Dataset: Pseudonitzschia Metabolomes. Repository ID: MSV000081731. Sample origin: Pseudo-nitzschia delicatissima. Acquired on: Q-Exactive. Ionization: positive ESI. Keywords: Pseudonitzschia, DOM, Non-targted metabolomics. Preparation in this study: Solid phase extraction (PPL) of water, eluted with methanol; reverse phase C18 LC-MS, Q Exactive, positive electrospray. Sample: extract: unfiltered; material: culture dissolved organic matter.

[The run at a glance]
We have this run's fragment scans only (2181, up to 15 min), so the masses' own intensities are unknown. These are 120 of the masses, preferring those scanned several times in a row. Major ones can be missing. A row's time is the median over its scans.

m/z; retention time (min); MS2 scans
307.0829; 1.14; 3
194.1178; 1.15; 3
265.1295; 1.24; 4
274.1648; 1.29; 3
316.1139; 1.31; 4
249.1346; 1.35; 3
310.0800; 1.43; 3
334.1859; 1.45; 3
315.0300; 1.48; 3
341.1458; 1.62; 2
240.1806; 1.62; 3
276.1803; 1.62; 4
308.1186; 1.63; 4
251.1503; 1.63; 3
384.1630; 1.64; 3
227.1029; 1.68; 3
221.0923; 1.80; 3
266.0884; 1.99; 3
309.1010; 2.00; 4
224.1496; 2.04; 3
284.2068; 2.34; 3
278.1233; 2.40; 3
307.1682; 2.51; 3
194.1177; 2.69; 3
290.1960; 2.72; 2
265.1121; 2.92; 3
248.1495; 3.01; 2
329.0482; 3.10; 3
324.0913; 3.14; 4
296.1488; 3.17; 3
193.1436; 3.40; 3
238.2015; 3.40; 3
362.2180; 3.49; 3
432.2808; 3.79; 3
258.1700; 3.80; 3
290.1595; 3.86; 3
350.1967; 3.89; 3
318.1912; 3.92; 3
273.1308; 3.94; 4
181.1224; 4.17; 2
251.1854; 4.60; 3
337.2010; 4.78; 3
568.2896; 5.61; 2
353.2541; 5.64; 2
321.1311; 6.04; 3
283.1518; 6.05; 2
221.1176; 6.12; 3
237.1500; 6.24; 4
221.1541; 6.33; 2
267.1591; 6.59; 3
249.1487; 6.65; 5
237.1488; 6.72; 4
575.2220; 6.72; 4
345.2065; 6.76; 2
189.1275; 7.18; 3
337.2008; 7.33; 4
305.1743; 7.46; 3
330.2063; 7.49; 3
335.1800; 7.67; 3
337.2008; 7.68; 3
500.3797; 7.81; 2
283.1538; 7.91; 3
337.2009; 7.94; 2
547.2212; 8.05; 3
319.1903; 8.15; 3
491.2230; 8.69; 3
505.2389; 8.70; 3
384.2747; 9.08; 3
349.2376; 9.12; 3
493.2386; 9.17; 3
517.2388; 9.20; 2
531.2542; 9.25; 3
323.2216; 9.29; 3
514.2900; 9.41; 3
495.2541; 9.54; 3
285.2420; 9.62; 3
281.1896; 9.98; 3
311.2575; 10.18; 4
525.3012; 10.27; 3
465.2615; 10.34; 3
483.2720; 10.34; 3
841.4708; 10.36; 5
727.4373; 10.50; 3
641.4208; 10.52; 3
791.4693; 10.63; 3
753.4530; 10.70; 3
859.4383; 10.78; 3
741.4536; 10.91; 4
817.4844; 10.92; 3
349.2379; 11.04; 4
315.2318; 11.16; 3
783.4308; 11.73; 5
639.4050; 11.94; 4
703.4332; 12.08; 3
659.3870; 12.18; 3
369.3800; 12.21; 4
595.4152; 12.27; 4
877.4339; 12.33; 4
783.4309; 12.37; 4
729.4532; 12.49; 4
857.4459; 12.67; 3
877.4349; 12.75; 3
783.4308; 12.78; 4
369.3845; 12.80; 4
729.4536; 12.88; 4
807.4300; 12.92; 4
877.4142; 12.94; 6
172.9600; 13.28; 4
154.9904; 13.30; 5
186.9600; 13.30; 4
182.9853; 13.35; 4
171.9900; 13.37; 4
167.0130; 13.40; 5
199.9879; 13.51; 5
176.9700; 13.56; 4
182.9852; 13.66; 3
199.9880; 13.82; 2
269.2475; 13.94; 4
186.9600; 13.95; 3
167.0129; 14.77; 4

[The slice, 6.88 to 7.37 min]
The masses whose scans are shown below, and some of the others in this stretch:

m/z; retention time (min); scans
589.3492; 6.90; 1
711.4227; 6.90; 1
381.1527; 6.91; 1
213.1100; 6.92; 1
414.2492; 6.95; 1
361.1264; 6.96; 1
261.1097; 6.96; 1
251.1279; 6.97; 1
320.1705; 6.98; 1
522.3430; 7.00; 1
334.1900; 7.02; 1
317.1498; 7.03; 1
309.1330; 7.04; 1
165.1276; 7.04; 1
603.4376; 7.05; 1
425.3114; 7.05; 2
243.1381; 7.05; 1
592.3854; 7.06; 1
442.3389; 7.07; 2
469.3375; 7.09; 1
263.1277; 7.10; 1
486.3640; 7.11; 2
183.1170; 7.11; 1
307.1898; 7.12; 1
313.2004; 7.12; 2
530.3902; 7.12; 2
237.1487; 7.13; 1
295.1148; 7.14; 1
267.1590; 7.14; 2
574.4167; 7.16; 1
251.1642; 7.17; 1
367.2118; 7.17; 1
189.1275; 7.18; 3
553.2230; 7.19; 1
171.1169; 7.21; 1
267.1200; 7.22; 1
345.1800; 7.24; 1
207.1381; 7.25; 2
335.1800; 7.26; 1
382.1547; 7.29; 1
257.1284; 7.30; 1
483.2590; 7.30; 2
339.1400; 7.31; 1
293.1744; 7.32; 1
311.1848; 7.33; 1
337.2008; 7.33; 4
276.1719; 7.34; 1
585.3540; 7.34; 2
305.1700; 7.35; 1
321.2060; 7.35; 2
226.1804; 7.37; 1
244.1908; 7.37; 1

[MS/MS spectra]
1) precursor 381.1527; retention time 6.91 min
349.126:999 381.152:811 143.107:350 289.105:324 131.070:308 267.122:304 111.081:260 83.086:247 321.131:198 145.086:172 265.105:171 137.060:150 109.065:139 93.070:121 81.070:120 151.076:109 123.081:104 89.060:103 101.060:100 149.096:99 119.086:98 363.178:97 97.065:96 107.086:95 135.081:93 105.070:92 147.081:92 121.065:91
Ion C17H26NaO8+, likely [M+Na]+ of C17H26O8; structure open. Another ion of the same compound would help confirm this. Estimated probability 0.91.
Assigned peaks: 81.070 C6H9+ | 83.086 C6H11+ | 89.060 C4H9O2+ | 93.070 C7H9+ | 97.065 C6H9O+ | 101.060 C5H9O2+ | 105.070 C8H9+ | 107.086 C8H11+ | 109.065 C7H9O+ | 111.081 C7H11O+ | 119.086 C9H11+ | 121.065 C8H9O+ | 123.081 C8H11O+ | 131.070 C6H11O3+ | 135.081 C9H11O+ | 137.060 C8H9O2+ | 143.107 C8H15O2+ | 145.086 C7H13O3+ | 147.081 C10H11O+ | 149.096 C10H13O+ | 151.076 C9H11O2+ | 265.105 C12H18NaO5+ | 289.105 C14H18NaO5+ | 321.131 C15H22NaO6+ | 349.126 C16H22NaO7+ | 381.152 C17H26NaO8+ (precursor)

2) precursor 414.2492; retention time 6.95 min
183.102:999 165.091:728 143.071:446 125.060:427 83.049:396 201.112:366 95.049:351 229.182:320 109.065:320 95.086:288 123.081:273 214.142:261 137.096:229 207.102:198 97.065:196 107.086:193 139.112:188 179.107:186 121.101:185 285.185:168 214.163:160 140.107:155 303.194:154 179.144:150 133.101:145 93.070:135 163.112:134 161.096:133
Ion C21H36NO7+, likely [M+H]+ of C21H35NO7; structure open. Estimated probability 0.89.
Assigned peaks: 83.049 C5H7O+ | 93.070 C7H9+ | 95.049 C6H7O+ | 95.086 C7H11+ | 97.065 C6H9O+ | 107.086 C8H11+ | 109.065 C7H9O+ | 121.101 C9H13+ | 123.081 C8H11O+ | 125.060 C7H9O2+ | 133.101 C10H13+ | 137.096 C9H13O+ | 139.112 C9H15O+ | 140.107 C8H14NO+ | 143.071 C7H11O3+ | 161.096 C11H13O+ | 163.112 C11H15O+ | 165.091 C10H13O2+ | 179.107 C11H15O2+ | 179.144 C12H19O+ | 183.102 C10H15O3+ | 201.112 C10H17O4+ | 207.102 C12H15O3+ | 229.182 C16H23N+• | 285.185 C19H25O2+

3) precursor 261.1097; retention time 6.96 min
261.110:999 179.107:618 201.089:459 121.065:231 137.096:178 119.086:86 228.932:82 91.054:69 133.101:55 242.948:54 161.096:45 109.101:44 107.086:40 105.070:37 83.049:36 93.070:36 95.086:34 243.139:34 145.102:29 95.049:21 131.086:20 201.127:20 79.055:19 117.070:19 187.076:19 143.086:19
Ion C13H18NaO4+, likely [M+Na]+ of C13H18O4; structure open. Estimated probability 0.93.
Assigned peaks: 83.049 C5H7O+ | 91.054 C7H7+ | 93.070 C7H9+ | 95.086 C7H11+ | 105.070 C8H9+ | 107.086 C8H11+ | 109.101 C8H13+ | 119.086 C9H11+ | 121.065 C8H9O+ | 133.101 C10H13+ | 137.096 C9H13O+ | 145.102 C11H13+ | 161.096 C11H13O+ | 179.107 C11H15O2+ | 201.089 C11H14NaO2+ | 261.110 C13H18NaO4+ (precursor)

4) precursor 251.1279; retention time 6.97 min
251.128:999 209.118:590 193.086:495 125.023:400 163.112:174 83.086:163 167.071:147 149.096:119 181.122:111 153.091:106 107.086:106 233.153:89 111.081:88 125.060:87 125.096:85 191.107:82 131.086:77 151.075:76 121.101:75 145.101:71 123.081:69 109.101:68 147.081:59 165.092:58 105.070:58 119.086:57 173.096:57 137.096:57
The ion is C14H19O4+. Estimated probability 1.00.
Assigned peaks: 83.086 C6H11+ | 105.070 C8H9+ | 107.086 C8H11+ | 109.101 C8H13+ | 111.081 C7H11O+ | 119.086 C9H11+ | 121.101 C9H13+ | 123.081 C8H11O+ | 125.023 C6H5O3+ | 125.060 C7H9O2+ | 125.096 C8H13O+ | 131.086 C10H11+ | 137.096 C9H13O+ | 145.101 C11H13+ | 147.081 C10H11O+ | 149.096 C10H13O+ | 151.075 C9H11O2+ | 153.091 C9H13O2+ | 163.112 C11H15O+ | 165.092 C10H13O2+ | 167.071 C9H11O3+ | 173.096 C12H13O+ | 181.122 C11H17O2+ | 191.107 C12H15O2+ | 193.086 C11H13O3+ | 209.118 C12H17O3+ | 251.128 C14H19O4+ (precursor)

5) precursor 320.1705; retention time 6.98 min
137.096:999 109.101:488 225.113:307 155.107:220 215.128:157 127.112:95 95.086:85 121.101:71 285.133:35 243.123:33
Ion C14H26NO7+, likely [M+NH4]+ of C14H22O7; structure open. Estimated probability 0.99.
Assigned peaks: 95.086 C7H11+ | 109.101 C8H13+ | 121.101 C9H13+ | 127.112 C8H15O+ | 137.096 C9H13O+ | 155.107 C9H15O2+ | 215.128 C11H19O4+ | 225.113 C12H17O4+

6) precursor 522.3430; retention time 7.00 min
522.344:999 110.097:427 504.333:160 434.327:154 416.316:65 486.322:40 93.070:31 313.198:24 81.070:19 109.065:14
The ion is C29H48NO7+. Estimated probability 0.99.
Assigned peaks: 81.070 C6H9+ | 93.070 C7H9+ | 110.097 C7H12N+ | 416.316 C26H42NO3+ | 434.327 C26H44NO4+ | 486.322 C29H44NO5+ | 504.333 C29H46NO6+ | 522.344 C29H48NO7+ (precursor)

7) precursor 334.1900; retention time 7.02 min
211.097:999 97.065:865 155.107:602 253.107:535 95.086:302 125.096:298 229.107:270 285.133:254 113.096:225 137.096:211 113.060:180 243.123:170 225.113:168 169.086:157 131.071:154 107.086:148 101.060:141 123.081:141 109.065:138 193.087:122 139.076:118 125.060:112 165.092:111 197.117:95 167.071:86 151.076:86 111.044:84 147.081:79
By mass alone: 169.086 C9H13O3+, 155.107 C9H15O2+, 137.096 C9H13O+, 131.071 C6H11O3+, 125.096 C8H13O+, 125.060 C7H9O2+, 123.081 C8H11O+, 113.096 C7H13O+, 113.060 C6H9O2+, 111.044 C6H7O2+, 109.065 C7H9O+, 107.086 C8H11+, 101.060 C5H9O2+, 97.065 C6H9O+, 95.086 C7H11+.

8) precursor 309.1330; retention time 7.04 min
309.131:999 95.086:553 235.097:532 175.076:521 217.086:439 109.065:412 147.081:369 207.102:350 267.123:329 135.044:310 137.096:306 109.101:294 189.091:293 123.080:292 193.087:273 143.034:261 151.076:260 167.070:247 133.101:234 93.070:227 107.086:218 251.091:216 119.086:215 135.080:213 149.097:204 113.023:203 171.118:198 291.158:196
Ion formula probably C16H21O6+. Estimated probability 0.78.
Assigned peaks: 93.070 C7H9+ | 95.086 C7H11+ | 107.086 C8H11+ | 109.065 C7H9O+ | 109.101 C8H13+ | 113.023 C5H5O3+ | 119.086 C9H11+ | 123.080 C8H11O+ | 133.101 C10H13+ | 135.044 C8H7O2+ | 135.080 C9H11O+ | 137.096 C9H13O+ | 143.034 C6H7O4+ | 147.081 C10H11O+ | 149.097 C10H13O+ | 151.076 C9H11O2+ | 167.070 C9H11O3+ | 171.118 C13H15+ | 175.076 C11H11O2+ | 189.091 C12H13O2+ | 193.087 C11H13O3+ | 207.102 C12H15O3+ | 217.086 C13H13O3+ | 235.097 C13H15O4+ | 267.123 C14H19O5+ | 309.131 C16H21O6+ (precursor)

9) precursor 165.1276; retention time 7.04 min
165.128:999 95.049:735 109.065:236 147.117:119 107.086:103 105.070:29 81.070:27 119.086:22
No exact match. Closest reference: Cashmeran, CC1C(C)(C)C2=C(C(=O)CCC2)C1(C)C ([M+H]+ 207.1743), shifted by -42.0470 (-C3H6). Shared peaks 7, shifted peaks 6. That gives C11H16O ([M+H]+). The formula is firmer than the structure.
Assigned peaks: 81.070 C6H9+ | 95.049 C6H7O+ | 105.070 C8H9+ | 107.086 C8H11+ | 109.065 C7H9O+ | 119.086 C9H11+ | 147.117 C11H15+ | 165.128 C11H17O+ (precursor)

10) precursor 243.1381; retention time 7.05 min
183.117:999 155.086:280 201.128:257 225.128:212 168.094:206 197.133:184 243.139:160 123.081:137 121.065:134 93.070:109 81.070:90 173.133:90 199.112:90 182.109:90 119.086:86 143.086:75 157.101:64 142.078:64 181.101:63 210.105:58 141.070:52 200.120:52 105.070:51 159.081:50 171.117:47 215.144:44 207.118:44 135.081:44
The ion is C16H19O2+. Estimated probability 1.00.
Assigned peaks: 81.070 C6H9+ | 93.070 C7H9+ | 105.070 C8H9+ | 119.086 C9H11+ | 121.065 C8H9O+ | 123.081 C8H11O+ | 135.081 C9H11O+ | 141.070 C11H9+ | 143.086 C11H11+ | 155.086 C12H11+ | 157.101 C12H13+ | 159.081 C11H11O+ | 168.094 C13H12+• | 171.117 C13H15+ | 173.133 C13H17+ | 181.101 C14H13+ | 183.117 C14H15+ | 197.133 C15H17+ | 199.112 C14H15O+ | 201.128 C14H17O+ | 207.118 C16H15+ | 215.144 C15H19O+ | 225.128 C16H17O+ | 243.139 C16H19O2+ (precursor)

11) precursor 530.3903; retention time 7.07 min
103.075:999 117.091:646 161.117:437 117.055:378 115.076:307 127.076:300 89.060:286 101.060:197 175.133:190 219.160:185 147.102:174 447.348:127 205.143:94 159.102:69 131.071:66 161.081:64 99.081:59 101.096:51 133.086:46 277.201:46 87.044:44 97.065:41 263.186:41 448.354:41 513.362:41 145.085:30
Ion C25H56NO10+, likely [M+NH4]+ of C25H52O10; structure open. Estimated probability 0.96. Class: Organooxygen compounds.
Assigned peaks: 87.044 C4H7O2+ | 89.060 C4H9O2+ | 97.065 C6H9O+ | 99.081 C6H11O+ | 101.060 C5H9O2+ | 101.096 C6H13O+ | 103.075 C5H11O2+ | 115.076 C6H11O2+ | 117.055 C5H9O3+ | 117.091 C6H13O2+ | 127.076 C7H11O2+ | 131.071 C6H11O3+ | 133.086 C6H13O3+ | 147.102 C7H15O3+ | 159.102 C8H15O3+ | 161.081 C7H13O4+ | 161.117 C8H17O3+ | 175.133 C9H19O3+ | 205.143 C10H21O4+ | 219.160 C11H23O4+ | 263.186 C13H27O5+ | 277.201 C14H29O5+ | 513.362 C25H53O10+

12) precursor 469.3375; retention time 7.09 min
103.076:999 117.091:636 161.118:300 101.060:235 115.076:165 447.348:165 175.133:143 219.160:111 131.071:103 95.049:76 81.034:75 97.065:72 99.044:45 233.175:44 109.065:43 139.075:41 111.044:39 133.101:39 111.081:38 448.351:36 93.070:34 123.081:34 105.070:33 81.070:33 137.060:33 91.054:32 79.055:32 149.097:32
Ion C23H49O9+, likely [M+H]+ of C23H48O9; structure open. Estimated probability 0.96.
Assigned peaks: 81.034 C5H5O+ | 95.049 C6H7O+ | 97.065 C6H9O+ | 99.044 C5H7O2+ | 101.060 C5H9O2+ | 103.076 C5H11O2+ | 109.065 C7H9O+ | 115.076 C6H11O2+ | 117.091 C6H13O2+ | 131.071 C6H11O3+ | 139.075 C8H11O2+ | 161.118 C8H17O3+ | 175.133 C9H19O3+ | 219.160 C11H23O4+ | 233.175 C12H25O4+
Structure candidates for C23H48O9 [M+H]+, most likely first: 10% CCOCC(O)COC(C)COC(C)COC(C)COC(C)COC(C)COC(C)CO | 9% CC(O)COC(C)COC(C)COC(C)COC(C)COC(C)COC(C)COCCO (in silico) | 7% CC(CO)OCC(C)OCC(C)OCC(C)OCC(C)OCC(C)OCC(C)OCCO (in silico) | 74% not listed

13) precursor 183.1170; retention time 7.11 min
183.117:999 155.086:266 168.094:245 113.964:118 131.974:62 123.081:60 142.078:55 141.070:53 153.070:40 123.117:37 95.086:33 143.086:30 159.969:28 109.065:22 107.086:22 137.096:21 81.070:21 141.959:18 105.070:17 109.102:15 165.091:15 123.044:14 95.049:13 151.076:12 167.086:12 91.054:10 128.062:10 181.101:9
Ion formula probably C14H15+. Estimated probability 0.81.
Assigned peaks: 81.070 C6H9+ | 95.086 C7H11+ | 105.070 C8H9+ | 107.086 C8H11+ | 141.070 C11H9+ | 142.078 C11H10+• | 143.086 C11H11+ | 153.070 C12H9+ | 155.086 C12H11+ | 167.086 C13H11+ | 168.094 C13H12+• | 183.117 C14H15+ (precursor)

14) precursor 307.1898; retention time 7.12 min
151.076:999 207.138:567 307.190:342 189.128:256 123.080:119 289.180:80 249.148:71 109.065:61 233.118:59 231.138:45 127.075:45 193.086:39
The ion is C18H27O4+. Estimated probability 1.00.
Assigned peaks: 109.065 C7H9O+ | 123.080 C8H11O+ | 127.075 C7H11O2+ | 151.076 C9H11O2+ | 189.128 C13H17O+ | 207.138 C13H19O2+ | 231.138 C15H19O2+ | 233.118 C14H17O3+ | 249.148 C15H21O3+ | 289.180 C18H25O3+ | 307.190 C18H27O4+ (precursor)

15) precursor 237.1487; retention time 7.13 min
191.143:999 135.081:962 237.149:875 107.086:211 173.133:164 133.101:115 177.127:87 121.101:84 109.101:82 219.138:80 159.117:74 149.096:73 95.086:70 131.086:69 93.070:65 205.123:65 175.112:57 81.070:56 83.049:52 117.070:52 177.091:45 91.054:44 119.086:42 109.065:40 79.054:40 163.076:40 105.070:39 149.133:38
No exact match. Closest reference: Terrecyclic Acid, C=C1C(=O)CC2C3CCC(C(=O)O)C12CC3(C)C ([M+H]+ 249.1485), shifted by -12.0000 (-C). 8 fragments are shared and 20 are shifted. Formula C14H20O3, [M+H]+. Treat the relationship as a lead only.
Assigned peaks: 81.070 C6H9+ | 93.070 C7H9+ | 95.086 C7H11+ | 105.070 C8H9+ | 107.086 C8H11+ | 109.065 C7H9O+ | 109.101 C8H13+ | 119.086 C9H11+ | 121.101 C9H13+ | 131.086 C10H11+ | 133.101 C10H13+ | 135.081 C9H11O+ | 149.096 C10H13O+ | 149.133 C11H17+ | 159.117 C12H15+ | 163.076 C10H11O2+ | 173.133 C13H17+ | 175.112 C12H15O+ | 177.091 C11H13O2+ | 177.127 C12H17O+ | 191.143 C13H19O+ | 219.138 C14H19O2+ | 237.149 C14H21O3+ (precursor)

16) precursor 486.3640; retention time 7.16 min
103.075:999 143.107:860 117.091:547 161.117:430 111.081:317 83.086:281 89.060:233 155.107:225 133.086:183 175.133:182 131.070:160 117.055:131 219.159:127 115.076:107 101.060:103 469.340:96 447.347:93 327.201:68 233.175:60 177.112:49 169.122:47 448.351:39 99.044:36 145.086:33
Elutes with scan 12, and together they fit one molecule, C23H48O9, as [M+H]+ there and [M+NH4]+ here. The ion is then C23H52NO9+.
Assigned peaks: 83.086 C6H11+ | 89.060 C4H9O2+ | 101.060 C5H9O2+ | 103.075 C5H11O2+ | 111.081 C7H11O+ | 115.076 C6H11O2+ | 117.055 C5H9O3+ | 117.091 C6H13O2+ | 131.070 C6H11O3+ | 133.086 C6H13O3+ | 143.107 C8H15O2+ | 155.107 C9H15O2+ | 161.117 C8H17O3+ | 169.122 C10H17O2+ | 175.133 C9H19O3+ | 177.112 C8H17O4+ | 219.159 C11H23O4+ | 233.175 C12H25O4+ | 327.201 C14H31O8+

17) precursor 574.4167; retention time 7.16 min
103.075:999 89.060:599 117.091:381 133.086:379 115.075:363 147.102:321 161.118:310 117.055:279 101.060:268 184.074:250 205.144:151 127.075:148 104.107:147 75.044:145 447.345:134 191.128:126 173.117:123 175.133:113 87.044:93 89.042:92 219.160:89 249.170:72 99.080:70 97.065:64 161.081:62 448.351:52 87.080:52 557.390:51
Ion C27H60NO11+, likely [M+NH4]+ of C27H56O11; structure open. Estimated probability 0.96. Class: Organooxygen compounds.
Assigned peaks: 75.044 C3H7O2+ | 87.044 C4H7O2+ | 87.080 C5H11O+ | 89.060 C4H9O2+ | 97.065 C6H9O+ | 99.080 C6H11O+ | 101.060 C5H9O2+ | 103.075 C5H11O2+ | 115.075 C6H11O2+ | 117.055 C5H9O3+ | 117.091 C6H13O2+ | 127.075 C7H11O2+ | 133.086 C6H13O3+ | 147.102 C7H15O3+ | 161.081 C7H13O4+ | 161.118 C8H17O3+ | 173.117 C9H17O3+ | 175.133 C9H19O3+ | 191.128 C9H19O4+ | 205.144 C10H21O4+ | 219.160 C11H23O4+ | 249.170 C12H25O5+ | 557.390 C27H57O11+

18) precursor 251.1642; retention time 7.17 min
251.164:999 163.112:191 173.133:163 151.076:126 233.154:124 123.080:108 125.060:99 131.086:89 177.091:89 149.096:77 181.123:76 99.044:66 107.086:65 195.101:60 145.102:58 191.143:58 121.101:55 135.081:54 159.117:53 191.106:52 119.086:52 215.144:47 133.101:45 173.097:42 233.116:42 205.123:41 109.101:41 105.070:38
Ion C15H23O3+, likely [M+H]+ of C15H22O3; structure open. Estimated probability 0.95.
Assigned peaks: 99.044 C5H7O2+ | 105.070 C8H9+ | 107.086 C8H11+ | 109.101 C8H13+ | 119.086 C9H11+ | 121.101 C9H13+ | 123.080 C8H11O+ | 125.060 C7H9O2+ | 131.086 C10H11+ | 133.101 C10H13+ | 135.081 C9H11O+ | 145.102 C11H13+ | 149.096 C10H13O+ | 151.076 C9H11O2+ | 159.117 C12H15+ | 163.112 C11H15O+ | 173.133 C13H17+ | 177.091 C11H13O2+ | 181.123 C11H17O2+ | 191.106 C12H15O2+ | 191.143 C13H19O+ | 195.101 C11H15O3+ | 205.123 C13H17O2+ | 215.144 C15H19O+ | 233.154 C15H21O2+ | 251.164 C15H23O3+ (precursor)

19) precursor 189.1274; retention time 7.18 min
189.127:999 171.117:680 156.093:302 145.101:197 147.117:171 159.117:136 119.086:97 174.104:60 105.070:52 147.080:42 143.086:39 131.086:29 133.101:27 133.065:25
The ion is C13H17O+. Estimated probability 1.00.
Assigned peaks: 105.070 C8H9+ | 119.086 C9H11+ | 131.086 C10H11+ | 133.101 C10H13+ | 143.086 C11H11+ | 145.101 C11H13+ | 147.080 C10H11O+ | 147.117 C11H15+ | 156.093 C12H12+• | 159.117 C12H15+ | 171.117 C13H15+ | 189.127 C13H17O+ (precursor)

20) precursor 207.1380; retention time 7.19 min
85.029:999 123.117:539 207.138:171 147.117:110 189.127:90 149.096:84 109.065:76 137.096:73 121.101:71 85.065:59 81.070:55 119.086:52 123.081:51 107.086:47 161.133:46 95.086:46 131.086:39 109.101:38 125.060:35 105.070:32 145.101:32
The ion is C13H19O2+. Estimated probability 1.00.
Assigned peaks: 81.070 C6H9+ | 85.029 C4H5O2+ | 85.065 C5H9O+ | 95.086 C7H11+ | 107.086 C8H11+ | 109.065 C7H9O+ | 119.086 C9H11+ | 121.101 C9H13+ | 123.081 C8H11O+ | 123.117 C9H15+ | 137.096 C9H13O+ | 147.117 C11H15+ | 149.096 C10H13O+ | 161.133 C12H17+ | 189.127 C13H17O+ | 207.138 C13H19O2+ (precursor)

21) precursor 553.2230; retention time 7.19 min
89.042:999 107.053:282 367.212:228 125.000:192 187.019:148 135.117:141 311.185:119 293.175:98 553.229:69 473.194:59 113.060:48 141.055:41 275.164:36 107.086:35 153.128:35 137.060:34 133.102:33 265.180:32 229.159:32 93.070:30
Candidate ion formulas, none certain: C29H38NaO7S+ 0.53. If right, neutral C29H38O7S, [M+Na]+. Assuming C29H38NaO7S+: fragment formulas: 367.212 C20H31O6+, 311.185 C17H27O5+, 293.175 C17H25O4+, 141.055 C7H9O3+, 135.117 C10H15+, 113.060 C6H9O2+, 107.053 C4H11OS+, 89.042 C4H9S+.

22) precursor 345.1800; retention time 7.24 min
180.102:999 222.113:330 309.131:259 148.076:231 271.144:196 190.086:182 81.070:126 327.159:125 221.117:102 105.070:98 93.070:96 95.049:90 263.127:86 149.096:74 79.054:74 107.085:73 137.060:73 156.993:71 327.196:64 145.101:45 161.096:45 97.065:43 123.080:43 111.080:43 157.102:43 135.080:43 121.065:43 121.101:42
By mass alone: 149.096 C10H13O+, 107.085 C8H11+, 105.070 C8H9+, 95.049 C6H7O+, 93.070 C7H9+, 81.070 C6H9+, 79.054 C6H7+. Candidate ion formulas, none certain: C19H25N2O4+ 0.10.

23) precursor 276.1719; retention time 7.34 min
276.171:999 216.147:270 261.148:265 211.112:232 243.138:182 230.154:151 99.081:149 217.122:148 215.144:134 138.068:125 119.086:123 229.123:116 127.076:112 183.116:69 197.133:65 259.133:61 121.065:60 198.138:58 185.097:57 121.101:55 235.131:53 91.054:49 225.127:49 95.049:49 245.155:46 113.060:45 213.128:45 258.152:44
By mass alone: 127.076 C7H11O2+, 121.101 C9H13+, 121.065 C8H9O+, 119.086 C9H11+, 113.060 C6H9O2+, 99.081 C6H11O+, 95.049 C6H7O+, 91.054 C7H7+. Possible markers: 91.054 (benzyl or tropylium).

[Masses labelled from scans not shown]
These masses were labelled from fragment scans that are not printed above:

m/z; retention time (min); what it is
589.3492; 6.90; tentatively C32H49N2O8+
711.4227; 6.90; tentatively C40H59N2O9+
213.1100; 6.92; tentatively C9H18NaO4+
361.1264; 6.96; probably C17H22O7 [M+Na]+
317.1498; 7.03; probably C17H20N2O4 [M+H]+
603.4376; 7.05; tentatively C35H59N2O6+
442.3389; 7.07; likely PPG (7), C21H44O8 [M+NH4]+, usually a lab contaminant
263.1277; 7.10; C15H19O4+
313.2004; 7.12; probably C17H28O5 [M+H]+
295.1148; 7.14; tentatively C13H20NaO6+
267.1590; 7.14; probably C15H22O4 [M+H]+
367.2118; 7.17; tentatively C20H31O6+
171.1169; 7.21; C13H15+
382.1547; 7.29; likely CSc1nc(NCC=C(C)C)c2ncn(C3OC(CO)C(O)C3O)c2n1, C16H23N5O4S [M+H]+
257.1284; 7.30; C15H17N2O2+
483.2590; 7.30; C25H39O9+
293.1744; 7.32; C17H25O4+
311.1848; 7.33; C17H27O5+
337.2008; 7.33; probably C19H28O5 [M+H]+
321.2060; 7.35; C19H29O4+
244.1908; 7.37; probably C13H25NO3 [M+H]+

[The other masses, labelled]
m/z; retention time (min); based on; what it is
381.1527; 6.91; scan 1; probably C17H26O8 [M+Na]+
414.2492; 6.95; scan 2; probably C21H35NO7 [M+H]+
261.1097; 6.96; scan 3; probably C13H18O4 [M+Na]+
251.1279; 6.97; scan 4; C14H19O4+
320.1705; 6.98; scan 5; probably C14H22O7 [M+NH4]+
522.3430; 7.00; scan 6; C29H48NO7+
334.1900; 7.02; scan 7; not assigned
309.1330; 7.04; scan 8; tentatively C16H21O6+
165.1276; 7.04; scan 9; probably C11H16O [M+H]+
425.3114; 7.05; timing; probably [M+H]+ of the molecule that gives 442.3389 (likely PPG (7)), usually a lab contaminant
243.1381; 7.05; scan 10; C16H19O2+
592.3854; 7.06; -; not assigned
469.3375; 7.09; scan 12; probably C23H48O9 [M+H]+
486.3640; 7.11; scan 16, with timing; probably [M+NH4]+ of the molecule that gives 469.3375 (C23H48O9)
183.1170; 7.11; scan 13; tentatively C14H15+
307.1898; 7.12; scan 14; C18H27O4+
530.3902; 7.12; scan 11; probably C25H52O10 [M+NH4]+
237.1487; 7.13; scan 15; probably C14H20O3 [M+H]+
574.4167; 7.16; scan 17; probably C27H56O11 [M+NH4]+
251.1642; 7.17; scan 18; probably C15H22O3 [M+H]+
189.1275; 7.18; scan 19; C13H17O+
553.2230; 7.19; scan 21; not assigned
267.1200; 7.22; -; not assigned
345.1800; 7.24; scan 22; not assigned
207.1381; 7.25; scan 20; C13H19O2+
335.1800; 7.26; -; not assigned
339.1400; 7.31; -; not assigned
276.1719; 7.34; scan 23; not assigned
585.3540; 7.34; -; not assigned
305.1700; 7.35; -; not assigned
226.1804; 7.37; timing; probably [M+H-H2O]+ of the molecule that gives 244.1908 (C13H25NO3)

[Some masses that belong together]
- At 7.07 min, 2 masses probably come from one molecule, likely PPG (7) (C21H44O8), usually a lab contaminant: 442.3389 [M+NH4]+ and 425.3114 [M+H]+.
- At 7.09 min, 2 masses probably come from one molecule, C23H48O9: 469.3375 [M+H]+ and 486.3640 [M+NH4]+.
- At 7.37 min, 2 masses probably come from one molecule, C13H25NO3: 244.1908 [M+H]+ and 226.1804 [M+H-H2O]+.